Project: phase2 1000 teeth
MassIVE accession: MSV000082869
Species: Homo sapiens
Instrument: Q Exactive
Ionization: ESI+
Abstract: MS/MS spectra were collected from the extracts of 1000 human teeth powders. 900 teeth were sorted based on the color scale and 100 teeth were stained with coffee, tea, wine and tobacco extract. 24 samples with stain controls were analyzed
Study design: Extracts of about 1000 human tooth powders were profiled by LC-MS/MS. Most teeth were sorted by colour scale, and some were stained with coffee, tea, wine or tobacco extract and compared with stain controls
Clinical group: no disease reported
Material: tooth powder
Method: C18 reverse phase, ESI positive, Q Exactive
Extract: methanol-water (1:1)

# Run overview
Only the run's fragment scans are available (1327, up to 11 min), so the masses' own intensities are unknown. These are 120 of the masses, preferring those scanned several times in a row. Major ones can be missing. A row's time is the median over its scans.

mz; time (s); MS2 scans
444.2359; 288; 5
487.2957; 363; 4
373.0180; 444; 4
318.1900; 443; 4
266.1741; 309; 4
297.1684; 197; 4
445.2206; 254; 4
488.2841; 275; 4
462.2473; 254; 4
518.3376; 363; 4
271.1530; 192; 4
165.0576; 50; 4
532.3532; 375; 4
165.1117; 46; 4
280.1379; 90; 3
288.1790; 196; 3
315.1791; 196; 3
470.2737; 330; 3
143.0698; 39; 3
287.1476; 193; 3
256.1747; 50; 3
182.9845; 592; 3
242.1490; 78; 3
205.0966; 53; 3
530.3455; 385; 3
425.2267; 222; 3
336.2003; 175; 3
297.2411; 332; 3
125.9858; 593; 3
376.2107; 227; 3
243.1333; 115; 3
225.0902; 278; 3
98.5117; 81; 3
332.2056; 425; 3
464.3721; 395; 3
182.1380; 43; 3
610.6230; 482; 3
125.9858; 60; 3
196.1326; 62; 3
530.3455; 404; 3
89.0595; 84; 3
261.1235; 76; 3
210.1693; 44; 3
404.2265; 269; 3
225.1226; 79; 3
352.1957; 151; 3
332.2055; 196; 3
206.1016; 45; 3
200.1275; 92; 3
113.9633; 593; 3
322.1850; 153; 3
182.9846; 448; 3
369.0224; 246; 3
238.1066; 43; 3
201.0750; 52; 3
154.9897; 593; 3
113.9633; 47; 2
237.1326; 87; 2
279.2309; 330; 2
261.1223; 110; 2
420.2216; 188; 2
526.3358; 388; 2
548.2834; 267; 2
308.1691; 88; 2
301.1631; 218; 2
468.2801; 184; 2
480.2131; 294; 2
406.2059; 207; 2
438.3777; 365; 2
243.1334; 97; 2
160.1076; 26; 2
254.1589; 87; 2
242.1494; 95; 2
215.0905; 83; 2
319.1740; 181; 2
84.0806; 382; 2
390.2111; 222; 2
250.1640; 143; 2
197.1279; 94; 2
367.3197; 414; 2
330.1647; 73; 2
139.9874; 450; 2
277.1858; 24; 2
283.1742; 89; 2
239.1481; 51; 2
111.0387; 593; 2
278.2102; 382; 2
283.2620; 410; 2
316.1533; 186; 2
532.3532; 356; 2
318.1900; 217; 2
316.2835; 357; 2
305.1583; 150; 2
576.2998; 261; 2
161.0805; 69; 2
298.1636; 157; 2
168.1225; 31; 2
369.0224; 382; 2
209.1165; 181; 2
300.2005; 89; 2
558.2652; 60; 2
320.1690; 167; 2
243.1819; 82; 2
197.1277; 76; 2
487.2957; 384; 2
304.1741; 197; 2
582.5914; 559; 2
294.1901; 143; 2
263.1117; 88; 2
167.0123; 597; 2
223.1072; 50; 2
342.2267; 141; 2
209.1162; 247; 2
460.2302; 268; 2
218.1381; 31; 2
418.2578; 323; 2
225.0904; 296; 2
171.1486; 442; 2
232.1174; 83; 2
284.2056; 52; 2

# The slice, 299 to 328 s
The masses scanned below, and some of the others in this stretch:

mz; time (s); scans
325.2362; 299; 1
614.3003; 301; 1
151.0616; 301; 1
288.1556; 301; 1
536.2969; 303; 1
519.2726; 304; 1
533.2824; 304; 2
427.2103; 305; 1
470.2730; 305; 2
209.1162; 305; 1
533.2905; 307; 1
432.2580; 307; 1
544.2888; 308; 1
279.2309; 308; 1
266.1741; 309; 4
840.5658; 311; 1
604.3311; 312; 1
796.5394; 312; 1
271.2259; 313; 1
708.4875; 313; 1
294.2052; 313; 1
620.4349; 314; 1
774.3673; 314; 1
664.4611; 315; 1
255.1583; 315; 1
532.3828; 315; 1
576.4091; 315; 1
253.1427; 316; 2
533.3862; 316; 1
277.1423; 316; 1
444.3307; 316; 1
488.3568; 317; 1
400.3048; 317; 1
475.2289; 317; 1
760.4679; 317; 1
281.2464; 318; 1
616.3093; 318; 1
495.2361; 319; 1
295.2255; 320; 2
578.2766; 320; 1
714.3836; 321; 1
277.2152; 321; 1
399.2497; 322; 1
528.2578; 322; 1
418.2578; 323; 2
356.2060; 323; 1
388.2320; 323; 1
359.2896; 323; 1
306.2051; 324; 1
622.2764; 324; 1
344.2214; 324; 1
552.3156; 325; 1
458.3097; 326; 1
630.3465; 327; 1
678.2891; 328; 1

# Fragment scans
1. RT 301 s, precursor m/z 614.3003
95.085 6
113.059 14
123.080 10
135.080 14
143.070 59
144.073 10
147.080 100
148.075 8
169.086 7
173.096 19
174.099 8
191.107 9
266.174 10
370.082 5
Low-mass fragments fit 169.086 C9H13O3+, 143.070 C7H11O3+, 135.080 C9H11O+, 123.080 C8H11O+, 113.059 C6H9O2+, 95.085 C7H11+. Formula: undetermined. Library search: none.

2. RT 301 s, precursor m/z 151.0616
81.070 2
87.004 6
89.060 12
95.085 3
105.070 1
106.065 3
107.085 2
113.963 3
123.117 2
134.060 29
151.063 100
Low-mass fragments fit 106.065 C7H8N+, 89.060 C4H9O2+, 81.070 C6H9+. Commonly read as 89.060 (polyethylene glycol unit), though other structures fit. Formula: undetermined. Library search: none.

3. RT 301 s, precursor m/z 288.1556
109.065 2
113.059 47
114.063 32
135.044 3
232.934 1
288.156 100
Ion formula probably C15H23NNaO3+. A better scan would help confirm this. Estimated probability 0.75.
Fragment ions:
- 288.156 precursor
- 135.044 C8H7O2+
- 113.059 C6H9O2+

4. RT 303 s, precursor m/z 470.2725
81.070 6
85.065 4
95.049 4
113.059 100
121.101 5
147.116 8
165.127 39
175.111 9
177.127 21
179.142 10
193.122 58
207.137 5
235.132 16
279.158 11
Likely formula C24H36O8 ([M+NH4]+, ion C24H40NO8+). Estimated probability 0.95.
Fragment ions:
- 279.158 C16H23O4+
- 235.132 C14H19O3+
- 207.137 C13H19O2+
- 193.122 C12H17O2+
- 179.142 C12H19O+
- 177.127 C12H17O+
- 175.111 C12H15O+
- 165.127 C11H17O+
- 147.116 C11H15+
- 121.101 C9H13+
- 113.059 C6H9O2+
- 85.065 C5H9O+
- 81.070 C6H9+

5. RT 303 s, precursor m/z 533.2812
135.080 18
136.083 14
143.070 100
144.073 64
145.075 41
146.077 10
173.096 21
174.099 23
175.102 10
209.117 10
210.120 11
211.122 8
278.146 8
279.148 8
Low-mass fragments fit 143.070 C7H11O3+, 135.080 C9H11O+. Formula: undetermined. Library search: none.

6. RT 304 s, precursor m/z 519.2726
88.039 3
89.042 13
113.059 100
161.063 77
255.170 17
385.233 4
Low-mass fragments fit 113.059 C6H9O2+. Formula: undetermined. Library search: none.

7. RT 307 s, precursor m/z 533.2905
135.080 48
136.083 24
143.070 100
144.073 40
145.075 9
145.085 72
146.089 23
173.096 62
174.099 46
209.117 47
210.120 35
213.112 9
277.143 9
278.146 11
Low-mass fragments fit 145.085 C7H13O3+, 143.070 C7H11O3+, 135.080 C9H11O+. Formula: undetermined. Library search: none.

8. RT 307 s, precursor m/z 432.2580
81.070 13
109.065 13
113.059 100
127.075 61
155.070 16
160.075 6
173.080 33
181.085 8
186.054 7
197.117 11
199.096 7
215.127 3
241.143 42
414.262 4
Ion formula probably C21H38NO8+. Estimated probability 0.59.
Fragment ions:
- 241.143 C13H21O4+
- 199.096 C10H15O4+
- 197.117 C11H17O3+
- 186.054 C11H8NO2+
- 181.085 C10H13O3+
- 173.080 C8H13O4+
- 160.075 C10H10NO+
- 155.070 C8H11O3+
- 127.075 C7H11O2+
- 113.059 C6H9O2+
- 109.065 C7H9O+
- 81.070 C6H9+

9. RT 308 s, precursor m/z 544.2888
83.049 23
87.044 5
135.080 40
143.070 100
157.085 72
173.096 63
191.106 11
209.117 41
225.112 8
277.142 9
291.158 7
Likely formula C30H38O8 ([M+NH4]+, ion C30H42NO8+). Estimated probability 1.00. Class: Benzene and substituted derivatives.
Fragment ions:
- 291.158 C17H23O4+
- 277.142 C16H21O4+
- 225.112 C12H17O4+
- 209.117 C12H17O3+
- 191.106 C12H15O2+
- 173.096 C12H13O+
- 157.085 C8H13O3+
- 143.070 C7H11O3+
- 135.080 C9H11O+
- 87.044 C4H7O2+
- 83.049 C5H7O+
Candidates for C30H38O8 [M+NH4]+, with the chance of each:
- C=C(C)C(=O)OCC(O)COc1ccc(C(C)(C)c2ccc(OCC(O)COC(=O)C(=C)CC)cc2)cc1 (in silico), p=13%
- not listed, p=87%

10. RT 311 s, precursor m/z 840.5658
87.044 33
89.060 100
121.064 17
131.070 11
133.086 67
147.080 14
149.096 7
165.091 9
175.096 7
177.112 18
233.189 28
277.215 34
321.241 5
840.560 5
Likely formula C42H78O15 ([M+NH4]+, ion C42H82NO15+). Estimated probability 0.74.
Fragment ions:
- 840.560 precursor
- 321.241 C20H33O3+
- 277.215 C18H29O2+
- 233.189 C16H25O+
- 177.112 C8H17O4+
- 175.096 C8H15O4+
- 165.091 C10H13O2+
- 149.096 C10H13O+
- 147.080 C10H11O+
- 133.086 C6H13O3+
- 131.070 C6H11O3+
- 121.064 C8H9O+
- 89.060 C4H9O2+
- 87.044 C4H7O2+

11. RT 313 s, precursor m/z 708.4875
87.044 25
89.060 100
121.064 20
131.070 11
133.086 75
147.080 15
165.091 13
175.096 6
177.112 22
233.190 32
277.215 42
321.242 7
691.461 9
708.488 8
Tentatively Octoxynol-11, CC(C)(C)CC(C)(C)c1ccc(OCCOCCOCCOCCOCCOCCOCCOCCOCCOCCOCCO)cc1 (C36H66O12, [M+NH4]+). Estimated probability 0.58.
Fragment ions:
- 708.488 precursor
- 691.461 C36H67O12+ (NH3 lost)
- 321.242 C20H33O3+
- 277.215 C18H29O2+
- 233.190 C16H25O+
- 177.112 C8H17O4+
- 175.096 C8H15O4+
- 165.091 C10H13O2+
- 147.080 C10H11O+
- 133.086 C6H13O3+
- 131.070 C6H11O3+
- 121.064 C8H9O+
- 89.060 C4H9O2+
- 87.044 C4H7O2+
Candidates for C36H66O12 [M+NH4]+, with the chance of each:
- Octoxynol-11, CC(C)(C)CC(C)(C)c1ccc(OCCOCCOCCOCCOCCOCCOCCOCCOCCOCCOCCO)cc1, p=58%
- CCCCCCCCc1ccc(OCCOCCOCCOCCOCCOCCOCCOCCOCCOCCOCCO)cc1, p=8%
- not listed, p=34%

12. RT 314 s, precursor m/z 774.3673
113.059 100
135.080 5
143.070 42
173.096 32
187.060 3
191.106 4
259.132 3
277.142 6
Ion formula probably C40H56NO14+. Estimated probability 0.65.
Fragment ions:
- 277.142 C16H21O4+
- 191.106 C12H15O2+
- 173.096 C12H13O+
- 143.070 C7H11O3+
- 135.080 C9H11O+
- 113.059 C6H9O2+

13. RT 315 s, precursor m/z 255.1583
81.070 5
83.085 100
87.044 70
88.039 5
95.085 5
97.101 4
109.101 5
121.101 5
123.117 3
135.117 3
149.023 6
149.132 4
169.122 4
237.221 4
Likely formula C14H22O4 ([M+H]+, ion C14H23O4+). Estimated probability 0.86.
Fragment ions:
- 169.122 C10H17O2+ (C4H6O2 lost)
- 121.101 C9H13+
- 109.101 C8H13+
- 95.085 C7H11+
- 87.044 C4H7O2+
- 83.085 C6H11+
- 81.070 C6H9+
Candidates for C14H22O4 [M+H]+, with the chance of each:
- 6-(2-methylprop-2-enoyloxy)hexyl 2-methylprop-2-enoate, C=C(C)C(=O)OCCCCCCOC(=O)C(=C)C, p=47%
- 6-but-2-enoyloxyhexyl but-2-enoate, CC=CC(=O)OCCCCCCOC(=O)C=CC, p=13%
- C=C(C)C(=O)OCCC(C)CCOC(=O)C(=C)C, p=4%
- not listed, p=36%

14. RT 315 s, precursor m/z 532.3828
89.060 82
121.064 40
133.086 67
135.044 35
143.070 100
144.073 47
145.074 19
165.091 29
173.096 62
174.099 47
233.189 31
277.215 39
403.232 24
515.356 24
Ion formula probably C28H54NO8+. A better scan would help confirm this. Estimated probability 0.79.
Fragment ions:
- 515.356 C28H51O8+ (NH3 lost)
- 403.232 C20H35O8+
- 277.215 C18H29O2+
- 233.189 C16H25O+
- 173.096 C12H13O+
- 165.091 C10H13O2+
- 143.070 C7H11O3+
- 135.044 C8H7O2+
- 121.064 C8H9O+
Candidates for C28H50O8 [M+NH4]+, with the chance of each:
- CC(C)(C)CC(C)(C)c1ccc(OCCOCCOCCOCCOCCOCCOCCO)cc1, p=33%
- CCCCCCCCc1ccc(OCCOCCOCCOCCOCCOCCOCCO)cc1, p=5%
- not listed, p=62%

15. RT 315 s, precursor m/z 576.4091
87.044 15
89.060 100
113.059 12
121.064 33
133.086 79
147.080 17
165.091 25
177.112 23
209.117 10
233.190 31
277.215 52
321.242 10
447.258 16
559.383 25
Tentatively Anapoe-X-114, CC(C)(C)CC(C)(C)c1ccc(OCCOCCOCCOCCOCCOCCOCCOCCO)cc1 (C30H54O9, [M+NH4]+). Estimated probability 0.53.
Fragment ions:
- 559.383 C30H55O9+ (NH3 lost)
- 447.258 C22H39O9+
- 277.215 C18H29O2+
- 233.190 C16H25O+
- 209.117 C12H17O3+
- 177.112 C8H17O4+
- 165.091 C10H13O2+
- 147.080 C10H11O+
- 133.086 C6H13O3+
- 121.064 C8H9O+
- 113.059 C6H9O2+
- 89.060 C4H9O2+
- 87.044 C4H7O2+
Candidates for C30H54O9 [M+NH4]+, with the chance of each:
- Anapoe-X-114, CC(C)(C)CC(C)(C)c1ccc(OCCOCCOCCOCCOCCOCCOCCOCCO)cc1, p=53%
- CCCCCCCCc1ccc(OCCOCCOCCOCCOCCOCCOCCOCCO)cc1, p=11%
- not listed, p=36%

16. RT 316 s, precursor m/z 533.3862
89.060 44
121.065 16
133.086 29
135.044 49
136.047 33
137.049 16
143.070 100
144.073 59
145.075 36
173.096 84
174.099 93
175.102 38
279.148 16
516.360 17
Ion formula probably C28H54NO8+. The selected precursor is its M+1 isotope peak. Estimated probability 0.60.

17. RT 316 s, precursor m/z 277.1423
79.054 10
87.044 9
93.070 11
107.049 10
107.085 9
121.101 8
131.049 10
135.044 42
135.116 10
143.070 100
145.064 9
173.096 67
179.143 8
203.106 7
Ion formula C16H21O4+; adduct and structure open. Estimated probability 0.99.
Fragment ions:
- 203.106 C13H15O2+ (C3H6O2 lost)
- 179.143 C12H19O+ (C4H2O3 lost)
- 173.096 C12H13O+
- 145.064 C10H9O+
- 143.070 C7H11O3+
- 135.116 C10H15+
- 135.044 C8H7O2+
- 131.049 C9H7O+
- 121.101 C9H13+
- 107.085 C8H11+
- 107.049 C7H7O+
- 93.070 C7H9+
- 87.044 C4H7O2+
- 79.054 C6H7+

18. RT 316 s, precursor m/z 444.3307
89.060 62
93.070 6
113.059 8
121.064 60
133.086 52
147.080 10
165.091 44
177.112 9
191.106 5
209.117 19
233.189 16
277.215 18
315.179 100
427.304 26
Likely CC(C)(C)CC(C)(C)c1ccc(OCCOCCOCCOCCOCCO)cc1 (C24H42O6, [M+NH4]+). Estimated probability 0.76. Class: Benzene and substituted derivatives.
Fragment ions:
- 427.304 C24H43O6+ (NH3 lost)
- 315.179 C16H27O6+ from *c1ccc(OCCOCCOCCOCCOCCO)cc1
- 233.189 C16H25O+ from *CCOc1ccc(C(C)(C)CC(C)(C)C)cc1
- 209.117 C12H17O3+
- 191.106 C12H15O2+
- 165.091 C10H13O2+
- 147.080 C10H11O+
- 121.064 C8H9O+
- 113.059 C6H9O2+
- 93.070 C7H9+
Candidates for C24H42O6 [M+NH4]+, with the chance of each:
- CC(C)(C)CC(C)(C)c1ccc(OCCOCCOCCOCCOCCO)cc1, p=76%
- not listed, p=24%

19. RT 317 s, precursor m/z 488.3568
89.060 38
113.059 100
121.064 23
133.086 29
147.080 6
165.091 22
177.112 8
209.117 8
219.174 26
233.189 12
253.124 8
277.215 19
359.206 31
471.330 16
Likely CC(C)(C)CC(C)(C)c1ccc(OCCOCCOCCOCCOCCOCCO)cc1 (C26H46O7, [M+NH4]+). Estimated probability 0.72. Class: Benzene and substituted derivatives.
Fragment ions:
- 471.330 C26H47O7+ (NH3 lost)
- 359.206 C18H31O7+ from *c1ccc(OCCOCCOCCOCCOCCOCCO)cc1
- 233.189 C16H25O+ from *CCOc1ccc(C(C)(C)CC(C)(C)C)cc1
- 219.174 C15H23O+ from *COc1ccc(C(C)(C)CC(C)(C)C)cc1
- 209.117 C12H17O3+
- 165.091 C10H13O2+
- 147.080 C10H11O+
- 121.064 C8H9O+
- 113.059 C6H9O2+
Candidates for C26H46O7 [M+NH4]+, with the chance of each:
- CC(C)(C)CC(C)(C)c1ccc(OCCOCCOCCOCCOCCOCCO)cc1, p=72%
- not listed, p=28%

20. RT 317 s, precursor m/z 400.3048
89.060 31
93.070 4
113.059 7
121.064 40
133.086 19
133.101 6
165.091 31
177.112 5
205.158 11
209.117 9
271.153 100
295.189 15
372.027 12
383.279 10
Likely Triton X-45(n=4), CC(C)(C)CC(C)(C)c1ccc(OCCOCCOCCOCCO)cc1 (C22H38O5, [M+NH4]+). Estimated probability 0.76. Class: Benzene and substituted derivatives.
Fragment ions:
- 383.279 C22H39O5+ (NH3 lost)
- 271.153 C14H23O5+ from *c1ccc(OCCOCCOCCOCCO)cc1
- 209.117 C12H17O3+
- 205.158 C14H21O+ from *Oc1ccc(C(C)(C)CC(C)(C)C)cc1
- 165.091 C10H13O2+
- 133.101 C10H13+
- 121.064 C8H9O+
- 113.059 C6H9O2+
- 93.070 C7H9+
Candidates for C22H38O5 [M+NH4]+, with the chance of each:
- Triton X-45(n=4), CC(C)(C)CC(C)(C)c1ccc(OCCOCCOCCOCCO)cc1, p=76%
- not listed, p=24%

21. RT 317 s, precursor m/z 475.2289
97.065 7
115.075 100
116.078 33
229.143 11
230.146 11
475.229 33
Ion formula probably C24H36NaO8+. This ion alone may not settle the call. Estimated probability 0.68.
Fragment ions:
- 475.229 precursor
- 229.143 C12H21O4+
- 115.075 C6H11O2+
- 97.065 C6H9O+

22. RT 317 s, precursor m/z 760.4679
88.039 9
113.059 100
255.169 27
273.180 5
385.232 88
Low-mass fragments fit 113.059 C6H9O2+, 88.039 C3H6NO2+. Formula: undetermined. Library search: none.

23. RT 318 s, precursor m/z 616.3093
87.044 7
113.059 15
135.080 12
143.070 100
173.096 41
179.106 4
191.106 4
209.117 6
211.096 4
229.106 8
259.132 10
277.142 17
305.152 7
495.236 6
Likely formula C33H42O10 ([M+NH4]+, ion C33H46NO10+). Estimated probability 0.95. Class: Benzene and substituted derivatives.
Fragment ions:
- 495.236 C29H35O7+
- 305.152 C21H21O2+
- 277.142 C16H21O4+
- 259.132 C16H19O3+
- 229.106 C11H17O5+
- 211.096 C11H15O4+
- 209.117 C12H17O3+
- 191.106 C12H15O2+
- 179.106 C11H15O2+
- 173.096 C12H13O+
- 143.070 C7H11O3+
- 135.080 C9H11O+
- 113.059 C6H9O2+
- 87.044 C4H7O2+

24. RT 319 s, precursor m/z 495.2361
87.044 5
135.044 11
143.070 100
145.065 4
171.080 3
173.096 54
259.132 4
Tentatively C=C(C)C(=O)OCC(O)COc1ccc(C(C)(C)c2ccc(OCC(O)COC(=O)C(=C)C)cc2)cc1 (C29H36O8, [M+H-H2O]+). Estimated probability 0.64. Class: Benzene and substituted derivatives.
Fragment ions:
- 259.132 C16H19O3+
- 173.096 C12H13O+
- 143.070 C7H11O3+
- 135.044 C8H7O2+
- 87.044 C4H7O2+
Candidates, with the chance of each:
- C=C(C)C(=O)OCC(O)COc1ccc(C(C)(C)c2ccc(OCC(O)COC(=O)C(=C)C)cc2)cc1 as [M+H-H2O]+, p=64%
- C=C(C)C(=O)OCC(O)COc1ccccc1C(CC)c1ccccc1OCC(O)COC(=O)C(=C)C as [M+H-H2O]+, p=5%
- C=C(C)C(=O)OCC(O)COc1ccc(C(C)(C)c2ccccc2OCC(O)COC(=O)C(=C)C)cc1 as [M+H-H2O]+, p=4%
- C=C(C)C(=O)OCC=COc1ccc(C(C)(C)c2ccc(OCC(O)COC(=O)C(=C)C)cc2)cc1 as [M+H]+ (in silico), p=3%
- C=C(C)C(=O)OCC(O)COc1ccc(C(CC)c2ccc(OCC(O)COC(=O)C(=C)C)cc2)cc1 as [M+H-H2O]+, p=3%
- not listed, p=21%

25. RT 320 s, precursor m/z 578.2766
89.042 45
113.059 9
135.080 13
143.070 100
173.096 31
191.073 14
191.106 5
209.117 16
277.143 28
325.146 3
Likely formula C30H40O8S ([M+NH4]+, ion C30H44NO8S+). Estimated probability 0.97. Class: Benzene and substituted derivatives.
Fragment ions:
- 277.143 C16H21O4+
- 209.117 C12H17O3+
- 191.106 C12H15O2+
- 191.073 C8H15O3S+
- 173.096 C12H13O+
- 143.070 C7H11O3+
- 135.080 C9H11O+
- 113.059 C6H9O2+
- 89.042 C4H9S+
Candidates for C30H40O8S [M+NH4]+, with the chance of each:
- C=C(C)C(=O)OCC(O)COc1ccc(C(C)(C)c2ccc(OCC(O)COC(=O)C(C)(C)SC)cc2)cc1 (in silico), p=12%
- not listed, p=88%

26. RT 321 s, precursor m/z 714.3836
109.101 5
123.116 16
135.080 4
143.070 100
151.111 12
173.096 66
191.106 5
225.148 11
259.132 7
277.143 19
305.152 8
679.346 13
Mass differences fit H2O + NH3 to 679.346. Low-mass fragments fit 151.111 C10H15O+, 143.070 C7H11O3+, 123.116 C9H15+, 109.101 C8H13+. Ranked ion formulas (unconfirmed): C39H56NO11+ 0.22. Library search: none.

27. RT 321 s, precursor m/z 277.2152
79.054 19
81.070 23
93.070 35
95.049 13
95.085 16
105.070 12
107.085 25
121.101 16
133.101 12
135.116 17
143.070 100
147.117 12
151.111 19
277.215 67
Ion formula C18H29O2+; adduct and structure open. Estimated probability 1.00.
Fragment ions:
- 277.215 precursor
- 151.111 C10H15O+
- 147.117 C11H15+
- 135.116 C10H15+
- 133.101 C10H13+
- 121.101 C9H13+
- 107.085 C8H11+
- 105.070 C8H9+
- 95.085 C7H11+
- 95.049 C6H7O+
- 93.070 C7H9+
- 81.070 C6H9+
- 79.054 C6H7+

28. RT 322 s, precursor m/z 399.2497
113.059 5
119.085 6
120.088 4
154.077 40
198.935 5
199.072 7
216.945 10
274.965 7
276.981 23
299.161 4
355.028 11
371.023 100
Ion formula probably C18H40O7P+. Much of the strong signal is not assigned to this ion.

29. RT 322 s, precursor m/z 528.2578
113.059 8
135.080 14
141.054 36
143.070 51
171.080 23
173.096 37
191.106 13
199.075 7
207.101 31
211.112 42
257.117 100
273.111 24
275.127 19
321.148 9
Likely formula C29H34O8 ([M+NH4]+, ion C29H38NO8+). Estimated probability 0.99. Class: Benzene and substituted derivatives.
Fragment ions:
- 321.148 C21H21O3+
- 275.127 C16H19O4+
- 273.111 C16H17O4+
- 257.117 C16H17O3+
- 211.112 C15H15O+
- 207.101 C12H15O3+
- 199.075 C13H11O2+
- 191.106 C12H15O2+
- 173.096 C12H13O+
- 171.080 C12H11O+
- 143.070 C7H11O3+
- 141.054 C7H9O3+
- 135.080 C9H11O+
- 113.059 C6H9O2+

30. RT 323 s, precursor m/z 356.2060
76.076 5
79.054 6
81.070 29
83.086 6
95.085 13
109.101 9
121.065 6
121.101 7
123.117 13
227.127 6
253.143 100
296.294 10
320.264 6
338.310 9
Ion formula probably C18H30NO6+. Estimated probability 0.68. Class: Carboxylic acids and derivatives.
Fragment ions:
- 253.143 C14H21O4+
- 227.127 C12H19O4+
- 123.117 C9H15+
- 121.101 C9H13+
- 121.065 C8H9O+
- 109.101 C8H13+
- 95.085 C7H11+
- 83.086 C6H11+
- 81.070 C6H9+
- 79.054 C6H7+
- 76.076 C3H10NO+

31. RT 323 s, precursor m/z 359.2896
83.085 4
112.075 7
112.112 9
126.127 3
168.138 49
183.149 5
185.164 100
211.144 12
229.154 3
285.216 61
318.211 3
Likely formula C19H38N2O4 ([M+H]+, ion C19H39N2O4+). Estimated probability 0.99.
Fragment ions:
- 285.216 C15H29N2O3+ (C4H10O lost)
- 185.164 C10H21N2O+
- 183.149 C10H19N2O+
- 168.138 C10H18NO+
- 112.112 C7H14N+
- 112.075 C6H10NO+
Candidates for C19H38N2O4 [M+H]+, with the chance of each:
- butyl N-[9-(butoxycarbonylamino)nonyl]carbamate, CCCCOC(=O)NCCCCCCCCCNC(=O)OCCCC, p=24%
- not listed, p=76%

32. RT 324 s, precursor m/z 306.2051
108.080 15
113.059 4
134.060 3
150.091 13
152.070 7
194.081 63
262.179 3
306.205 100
Likely formula C18H27NO3 ([M+H]+, ion C18H28NO3+). Estimated probability 0.98. Class: Benzene and substituted derivatives.
Fragment ions:
- 306.205 precursor
- 262.179 C16H24NO2+ (C2H4O lost)
- 194.081 C10H12NO3+
- 152.070 C8H10NO2+
- 150.091 C9H12NO+
- 134.060 C8H8NO+
- 113.059 C6H9O2+
- 108.080 C7H10N+

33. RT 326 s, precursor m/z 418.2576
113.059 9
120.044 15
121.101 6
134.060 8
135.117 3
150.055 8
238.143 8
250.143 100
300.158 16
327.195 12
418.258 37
Ion formula C24H36NO5+; adduct and structure open. Estimated probability 0.98.
Fragment ions:
- 418.258 precursor
- 327.195 C21H27O3+ (C3H9NO2 lost)
- 300.158 C18H22NO3+
- 250.143 C14H20NO3+
- 238.143 C13H20NO3+
- 150.055 C8H8NO2+
- 134.060 C8H8NO+
- 121.101 C9H13+
- 120.044 C7H6NO+
- 113.059 C6H9O2+

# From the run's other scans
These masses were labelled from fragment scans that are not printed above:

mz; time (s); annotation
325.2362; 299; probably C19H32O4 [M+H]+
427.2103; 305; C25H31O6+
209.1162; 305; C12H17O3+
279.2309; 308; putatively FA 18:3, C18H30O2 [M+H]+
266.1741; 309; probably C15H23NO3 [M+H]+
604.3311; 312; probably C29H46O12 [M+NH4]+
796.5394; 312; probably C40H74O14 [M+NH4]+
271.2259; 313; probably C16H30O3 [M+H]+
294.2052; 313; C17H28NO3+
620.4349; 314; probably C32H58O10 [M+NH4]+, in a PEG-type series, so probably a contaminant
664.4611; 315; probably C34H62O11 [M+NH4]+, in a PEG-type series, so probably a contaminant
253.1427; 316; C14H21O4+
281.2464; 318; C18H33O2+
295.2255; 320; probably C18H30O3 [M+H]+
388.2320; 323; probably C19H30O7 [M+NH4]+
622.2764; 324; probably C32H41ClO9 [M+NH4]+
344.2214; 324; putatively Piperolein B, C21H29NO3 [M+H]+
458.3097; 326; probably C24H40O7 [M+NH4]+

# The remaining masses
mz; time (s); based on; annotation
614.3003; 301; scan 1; no label
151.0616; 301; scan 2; no label
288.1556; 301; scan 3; tentatively C15H23NNaO3+
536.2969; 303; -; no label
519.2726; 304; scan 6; no label
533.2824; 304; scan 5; no label
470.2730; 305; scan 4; probably C24H36O8 [M+NH4]+
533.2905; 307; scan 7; no label
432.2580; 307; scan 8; tentatively C21H38NO8+
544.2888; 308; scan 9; probably C30H38O8 [M+NH4]+
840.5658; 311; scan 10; probably C42H78O15 [M+NH4]+
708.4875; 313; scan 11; tentatively Octoxynol-11, C36H66O12 [M+NH4]+, usually a lab contaminant
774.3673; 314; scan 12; tentatively C40H56NO14+
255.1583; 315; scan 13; probably C14H22O4 [M+H]+
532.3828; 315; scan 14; tentatively C28H54NO8+, in a PEG-type series, so probably a contaminant
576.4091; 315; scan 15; tentatively Anapoe-X-114, C30H54O9 [M+NH4]+, usually a lab contaminant
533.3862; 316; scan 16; perhaps an isotope peak of C28H54NO8+
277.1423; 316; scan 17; C16H21O4+
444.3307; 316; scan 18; likely CC(C)(C)CC(C)(C)c1ccc(OCCOCCOCCOCCOCCO)cc1, C24H42O6 [M+NH4]+, usually a lab contaminant
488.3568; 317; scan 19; likely CC(C)(C)CC(C)(C)c1ccc(OCCOCCOCCOCCOCCOCCO)cc1, C26H46O7 [M+NH4]+, usually a lab contaminant
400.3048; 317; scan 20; likely Triton X-45(n=4), C22H38O5 [M+NH4]+, usually a lab contaminant
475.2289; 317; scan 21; tentatively C24H36NaO8+
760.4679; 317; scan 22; no label
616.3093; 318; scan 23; probably C33H42O10 [M+NH4]+
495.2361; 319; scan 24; tentatively C=C(C)C(=O)OCC(O)COc1ccc(C(C)(C)c2ccc(OCC(O)COC(=O)C(=C)C)cc2)cc1, C29H36O8 [M+H-H2O]+, usually a lab contaminant
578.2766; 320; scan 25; probably C30H40O8S [M+NH4]+
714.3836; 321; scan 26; no label
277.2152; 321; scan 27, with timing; probably [M+H-H2O]+ of the molecule that gives 295.2255 (C18H30O3)
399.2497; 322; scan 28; tentatively C18H40O7P+ (the spectrum may be mixed)
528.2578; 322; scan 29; probably C29H34O8 [M+NH4]+
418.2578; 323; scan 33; C24H36NO5+
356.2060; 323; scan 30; tentatively C18H30NO6+
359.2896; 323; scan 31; probably C19H38N2O4 [M+H]+
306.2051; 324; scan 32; probably C18H27NO3 [M+H]+
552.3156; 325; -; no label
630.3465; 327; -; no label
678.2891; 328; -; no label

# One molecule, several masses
- At 320 s, 2 masses probably come from one molecule, C18H30O3: 295.2255 [M+H]+ and 277.2152 [M+H-H2O]+.